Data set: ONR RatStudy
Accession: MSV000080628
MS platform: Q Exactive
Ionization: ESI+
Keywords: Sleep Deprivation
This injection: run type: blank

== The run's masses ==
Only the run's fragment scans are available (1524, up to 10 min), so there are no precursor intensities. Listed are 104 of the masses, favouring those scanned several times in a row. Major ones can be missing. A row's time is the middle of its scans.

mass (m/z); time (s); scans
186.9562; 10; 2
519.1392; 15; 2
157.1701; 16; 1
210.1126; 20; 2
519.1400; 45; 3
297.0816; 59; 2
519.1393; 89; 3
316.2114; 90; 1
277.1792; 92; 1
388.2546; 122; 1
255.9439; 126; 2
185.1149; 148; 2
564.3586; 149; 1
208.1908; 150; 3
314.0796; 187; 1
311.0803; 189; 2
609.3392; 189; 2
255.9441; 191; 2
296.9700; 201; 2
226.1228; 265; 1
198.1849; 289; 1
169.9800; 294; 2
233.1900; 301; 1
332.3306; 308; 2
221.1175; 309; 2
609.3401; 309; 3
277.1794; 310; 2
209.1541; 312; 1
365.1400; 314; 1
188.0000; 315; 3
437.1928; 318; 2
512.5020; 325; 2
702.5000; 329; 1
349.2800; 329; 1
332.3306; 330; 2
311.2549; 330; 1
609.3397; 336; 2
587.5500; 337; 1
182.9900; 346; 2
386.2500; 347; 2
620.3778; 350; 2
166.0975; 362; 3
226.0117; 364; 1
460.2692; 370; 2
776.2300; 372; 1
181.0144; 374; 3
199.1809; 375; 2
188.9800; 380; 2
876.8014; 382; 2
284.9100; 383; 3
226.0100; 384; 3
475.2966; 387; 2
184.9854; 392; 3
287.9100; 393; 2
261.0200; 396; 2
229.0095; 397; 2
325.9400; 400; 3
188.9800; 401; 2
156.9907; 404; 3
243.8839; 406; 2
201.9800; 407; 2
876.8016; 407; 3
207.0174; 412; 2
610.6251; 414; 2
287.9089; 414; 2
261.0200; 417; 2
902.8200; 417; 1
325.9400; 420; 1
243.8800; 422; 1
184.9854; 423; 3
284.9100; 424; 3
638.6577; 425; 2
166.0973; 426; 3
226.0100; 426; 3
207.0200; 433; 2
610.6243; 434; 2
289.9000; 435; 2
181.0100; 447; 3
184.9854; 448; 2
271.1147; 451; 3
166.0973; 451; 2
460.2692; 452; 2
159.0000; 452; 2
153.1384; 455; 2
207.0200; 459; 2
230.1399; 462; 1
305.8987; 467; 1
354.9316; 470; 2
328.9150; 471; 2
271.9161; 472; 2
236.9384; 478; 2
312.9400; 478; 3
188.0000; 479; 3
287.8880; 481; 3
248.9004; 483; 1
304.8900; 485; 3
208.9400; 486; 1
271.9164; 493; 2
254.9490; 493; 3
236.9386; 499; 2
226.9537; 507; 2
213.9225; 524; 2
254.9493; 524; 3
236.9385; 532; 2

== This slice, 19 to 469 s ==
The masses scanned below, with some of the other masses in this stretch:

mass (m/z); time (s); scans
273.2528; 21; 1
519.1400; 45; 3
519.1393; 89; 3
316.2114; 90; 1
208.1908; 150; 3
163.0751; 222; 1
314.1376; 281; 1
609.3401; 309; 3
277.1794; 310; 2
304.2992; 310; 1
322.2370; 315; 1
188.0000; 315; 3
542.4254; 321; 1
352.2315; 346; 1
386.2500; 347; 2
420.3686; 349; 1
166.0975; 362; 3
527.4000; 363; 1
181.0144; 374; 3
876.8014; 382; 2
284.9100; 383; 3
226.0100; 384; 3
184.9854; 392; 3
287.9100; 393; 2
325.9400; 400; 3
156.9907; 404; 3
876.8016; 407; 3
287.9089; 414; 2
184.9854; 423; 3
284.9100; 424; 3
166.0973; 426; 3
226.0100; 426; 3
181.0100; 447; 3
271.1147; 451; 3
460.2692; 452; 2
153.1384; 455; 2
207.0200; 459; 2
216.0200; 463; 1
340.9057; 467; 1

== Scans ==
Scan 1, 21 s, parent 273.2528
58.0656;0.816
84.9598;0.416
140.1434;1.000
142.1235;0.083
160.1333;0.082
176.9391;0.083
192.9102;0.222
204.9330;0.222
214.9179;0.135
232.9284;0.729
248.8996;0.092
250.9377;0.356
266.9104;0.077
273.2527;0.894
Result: Low-mass fragments fit 142.1235 C8H16NO+, 140.1434 C9H18N+, 58.0656 C3H8N+.

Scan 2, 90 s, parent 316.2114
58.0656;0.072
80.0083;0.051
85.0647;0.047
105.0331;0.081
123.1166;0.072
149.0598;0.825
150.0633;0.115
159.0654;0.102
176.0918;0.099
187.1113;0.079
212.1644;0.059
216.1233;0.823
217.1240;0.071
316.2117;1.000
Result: Tentatively COC(=O)CCC(=O)OCCN1C(C)(C)CC(O)CC1(C)C or a related isomer (C16H29NO5, [M+H]+). Confidence 0.52.
Possible structures for C16H29NO5 [M+H]+ (probability): 41% COC(=O)CCC(=O)OCCN1C(C)(C)CC(O)CC1(C)C; 7% C=C(CC(=O)OC)OOCCN1C(C)(C)CC(O)CC1(C)C; 5% COC(=O)CCC(=O)OCCN1C(C)(C)CCC(O)C1(C)C; 47% other
Fragment ions: 316.2117 precursor; 216.1233 C10H18NO4+; 212.1644 C12H22NO2+; 187.1113 C13H15O+; 176.0918 C7H14NO4+; 159.0654 C7H11O4+; 149.0598 C9H9O2+; 123.1166 C9H15+; 105.0331 C7H5O+; 85.0647 C5H9O+; 58.0656 C3H8N+

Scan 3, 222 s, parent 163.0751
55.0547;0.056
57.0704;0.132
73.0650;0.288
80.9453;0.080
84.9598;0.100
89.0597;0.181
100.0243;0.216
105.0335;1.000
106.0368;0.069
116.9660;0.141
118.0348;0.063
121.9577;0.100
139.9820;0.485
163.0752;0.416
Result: The ion is C10H11O2+.

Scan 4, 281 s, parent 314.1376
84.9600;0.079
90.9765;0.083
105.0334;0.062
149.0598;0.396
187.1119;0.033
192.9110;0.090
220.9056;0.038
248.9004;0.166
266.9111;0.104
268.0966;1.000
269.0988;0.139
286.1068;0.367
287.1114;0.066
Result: Tentatively Coumarin 314, CCOC(=O)c1cc2cc3c4c(c2oc1=O)CCCN4CCC3 (C18H19NO4, [M+H]+). This scan alone may not settle the call. Confidence 0.63.
Possible structures for C18H19NO4 [M+H]+ (probability): 63% Coumarin 314, CCOC(=O)c1cc2cc3c4c(c2oc1=O)CCCN4CCC3; 37% other
Fragment ions: 286.1068 C16H16NO4+; 268.0966 C16H14NO3+; 149.0598 C9H9O2+; 105.0334 C7H5O+

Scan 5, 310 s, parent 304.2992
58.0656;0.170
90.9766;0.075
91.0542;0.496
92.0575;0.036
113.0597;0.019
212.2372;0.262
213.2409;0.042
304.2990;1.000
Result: Tentatively Benzododecinium, CCCCCCCCCCCC[N+](C)(C)Cc1ccccc1 or a related isomer (C21H38N, [M]+). Confidence 0.66. Likely class: Benzene and substituted derivatives.
Fragment ions: 304.2990 precursor; 212.2372 C14H30N+; 91.0542 C7H7+; 58.0656 C3H8N+

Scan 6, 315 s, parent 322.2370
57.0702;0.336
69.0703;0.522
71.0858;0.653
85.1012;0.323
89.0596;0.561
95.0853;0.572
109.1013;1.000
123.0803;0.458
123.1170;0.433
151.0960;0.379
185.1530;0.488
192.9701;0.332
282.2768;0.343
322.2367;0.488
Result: The ion is C19H32NO3+. This scan alone may not settle the call. Confidence 0.92.
Fragment ions: 322.2367 precursor; 185.1530 C11H21O2+; 123.1170 C9H15+; 123.0803 C8H11O+; 109.1013 C8H13+; 95.0853 C7H11+; 85.1012 C6H13+; 71.0858 C5H11+; 69.0703 C5H9+; 57.0702 C4H9+

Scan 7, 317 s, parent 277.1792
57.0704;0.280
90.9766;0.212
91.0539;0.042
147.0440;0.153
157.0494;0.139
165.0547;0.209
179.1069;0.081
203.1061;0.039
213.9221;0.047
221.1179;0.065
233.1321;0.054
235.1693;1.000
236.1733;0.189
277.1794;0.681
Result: Best ion formula, uncertain: C17H25O3+. This scan alone may not settle the call. Confidence 0.74.
Possible structures for C17H24O3 [M+H]+ (probability): 10% C=C(C)Cc1c(O)cc(C(C)(C)C)c(OC(C)=O)c1C; 3% 1-(4-hexoxy-2-hydroxy-5-prop-2-enylphenyl)ethanone, C=CCc1cc(C(C)=O)c(O)cc1OCCCCCC; 3% (2,6-ditert-butyl-4-formylphenyl) acetate, CC(=O)Oc1c(C(C)(C)C)cc(C=O)cc1C(C)(C)C; 84% other
Fragment ions: 277.1794 precursor; 235.1693 C15H23O2+; 221.1179 C13H17O3+; 179.1069 C11H15O2+; 165.0547 C9H9O3+; 147.0440 C9H7O2+; 91.0539 C7H7+; 57.0704 C4H9+

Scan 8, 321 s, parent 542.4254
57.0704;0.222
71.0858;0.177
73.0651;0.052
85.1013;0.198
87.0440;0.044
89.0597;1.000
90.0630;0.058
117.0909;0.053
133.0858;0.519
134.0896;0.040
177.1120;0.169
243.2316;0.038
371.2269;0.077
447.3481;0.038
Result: Tentatively CCCCCCCCCCCOCCOCCOCCOCCOCCOCCOCCOCCO or a related isomer (C27H56O9, [M+NH4]+). Confidence 0.60. Likely class: Organooxygen compounds.
Fragment ions: 371.2269 C16H35O9+; 177.1120 C8H17O4+; 133.0858 C6H13O3+; 117.0909 C6H13O2+; 89.0597 C4H9O2+; 87.0440 C4H7O2+; 85.1013 C6H13+; 73.0651 C4H9O+; 71.0858 C5H11+; 57.0704 C4H9+

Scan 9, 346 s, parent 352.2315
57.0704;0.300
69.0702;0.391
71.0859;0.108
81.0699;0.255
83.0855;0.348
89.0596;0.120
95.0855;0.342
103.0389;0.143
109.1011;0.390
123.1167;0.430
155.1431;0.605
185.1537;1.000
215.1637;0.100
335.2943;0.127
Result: Low-mass fragments fit 123.1167 C9H15+, 109.1011 C8H13+, 103.0389 C4H7O3+, 95.0855 C7H11+, 89.0596 C4H9O2+, 83.0855 C6H11+, 81.0699 C6H9+, 71.0859 C5H11+, 69.0702 C5H9+, 57.0704 C4H9+. Ranked ion formulas (unconfirmed): C16H34NO7+ 0.30; C20H34NO2S+ 0.23.

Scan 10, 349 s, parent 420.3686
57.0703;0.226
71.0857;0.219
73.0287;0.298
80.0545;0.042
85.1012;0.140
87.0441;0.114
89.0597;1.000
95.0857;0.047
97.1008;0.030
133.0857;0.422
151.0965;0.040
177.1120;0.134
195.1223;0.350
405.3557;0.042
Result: Ranked ion formulas (unconfirmed): C23H50NO5+ 0.60. Top candidate: [M+NH4]+ of C23H46O5. Under C23H50NO5+: assigned product ions: 195.1223 C8H19O5+, 151.0965 C6H15O4+, 95.0857 C7H11+, 87.0441 C4H7O2+, 85.1012 C6H13+, 73.0287 C3H5O2+, 71.0857 C5H11+, 57.0703 C4H9+.

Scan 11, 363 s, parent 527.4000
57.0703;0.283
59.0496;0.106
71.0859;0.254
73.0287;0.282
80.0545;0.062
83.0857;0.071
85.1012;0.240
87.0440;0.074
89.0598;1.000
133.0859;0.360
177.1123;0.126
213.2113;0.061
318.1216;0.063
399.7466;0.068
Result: Low-mass fragments fit 89.0598 C4H9O2+, 87.0440 C4H7O2+, 85.1012 C6H13+, 83.0857 C6H11+, 73.0287 C3H5O2+, 71.0859 C5H11+, 59.0496 C3H7O+, 57.0703 C4H9+. Possible markers: 89.0598 (polyethylene glycol unit).

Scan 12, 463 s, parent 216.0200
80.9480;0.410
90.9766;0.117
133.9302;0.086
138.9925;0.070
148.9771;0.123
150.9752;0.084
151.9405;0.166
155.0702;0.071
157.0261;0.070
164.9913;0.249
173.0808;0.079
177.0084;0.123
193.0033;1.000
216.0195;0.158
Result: Likely inorganic or metal-containing ion. This scan alone may not settle the call. Confidence 0.78.

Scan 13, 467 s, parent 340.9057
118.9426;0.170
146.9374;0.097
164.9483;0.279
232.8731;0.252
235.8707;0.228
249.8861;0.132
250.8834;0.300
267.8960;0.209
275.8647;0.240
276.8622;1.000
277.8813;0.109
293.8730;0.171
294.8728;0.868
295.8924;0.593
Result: Likely inorganic or metal-containing ion. Confidence 0.80.

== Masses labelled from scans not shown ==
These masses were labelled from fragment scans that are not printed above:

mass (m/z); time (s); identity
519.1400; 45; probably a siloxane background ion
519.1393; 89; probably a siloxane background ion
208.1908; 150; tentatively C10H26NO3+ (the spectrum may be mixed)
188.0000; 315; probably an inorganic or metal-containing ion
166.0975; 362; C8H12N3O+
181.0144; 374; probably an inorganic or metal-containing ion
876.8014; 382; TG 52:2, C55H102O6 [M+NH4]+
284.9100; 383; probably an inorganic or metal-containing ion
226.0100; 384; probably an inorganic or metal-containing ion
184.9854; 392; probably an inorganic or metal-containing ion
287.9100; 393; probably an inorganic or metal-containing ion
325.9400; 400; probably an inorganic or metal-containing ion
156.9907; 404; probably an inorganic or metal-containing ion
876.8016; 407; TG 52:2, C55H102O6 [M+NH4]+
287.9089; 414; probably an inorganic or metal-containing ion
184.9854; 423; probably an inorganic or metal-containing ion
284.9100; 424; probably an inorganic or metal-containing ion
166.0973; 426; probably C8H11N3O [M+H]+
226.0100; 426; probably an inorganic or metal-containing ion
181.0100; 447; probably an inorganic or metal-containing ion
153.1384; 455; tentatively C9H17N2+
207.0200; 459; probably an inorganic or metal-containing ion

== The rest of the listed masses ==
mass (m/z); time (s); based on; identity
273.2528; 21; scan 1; no label
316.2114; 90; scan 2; tentatively COC(=O)CCC(=O)OCCN1C(C)(C)CC(O)CC1(C)C or an isomer, C16H29NO5 [M+H]+, usually a lab contaminant
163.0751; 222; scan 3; probably C10H11O2+
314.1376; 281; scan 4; tentatively Coumarin 314, C18H19NO4 [M+H]+, usually a lab contaminant
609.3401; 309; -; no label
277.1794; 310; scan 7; tentatively C17H25O3+
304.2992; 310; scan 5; tentatively Benzododecinium or an isomer, C21H38N [M]+, usually a lab contaminant
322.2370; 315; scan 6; probably C19H32NO3+
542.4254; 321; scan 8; tentatively CCCCCCCCCCCOCCOCCOCCOCCOCCOCCOCCOCCO or an isomer, C27H56O9 [M+NH4]+, usually a lab contaminant
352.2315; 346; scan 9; no label
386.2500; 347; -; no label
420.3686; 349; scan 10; no label
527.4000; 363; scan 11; no label
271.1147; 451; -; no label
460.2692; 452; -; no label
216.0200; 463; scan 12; probably an inorganic or metal-containing ion
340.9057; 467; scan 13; probably an inorganic or metal-containing ion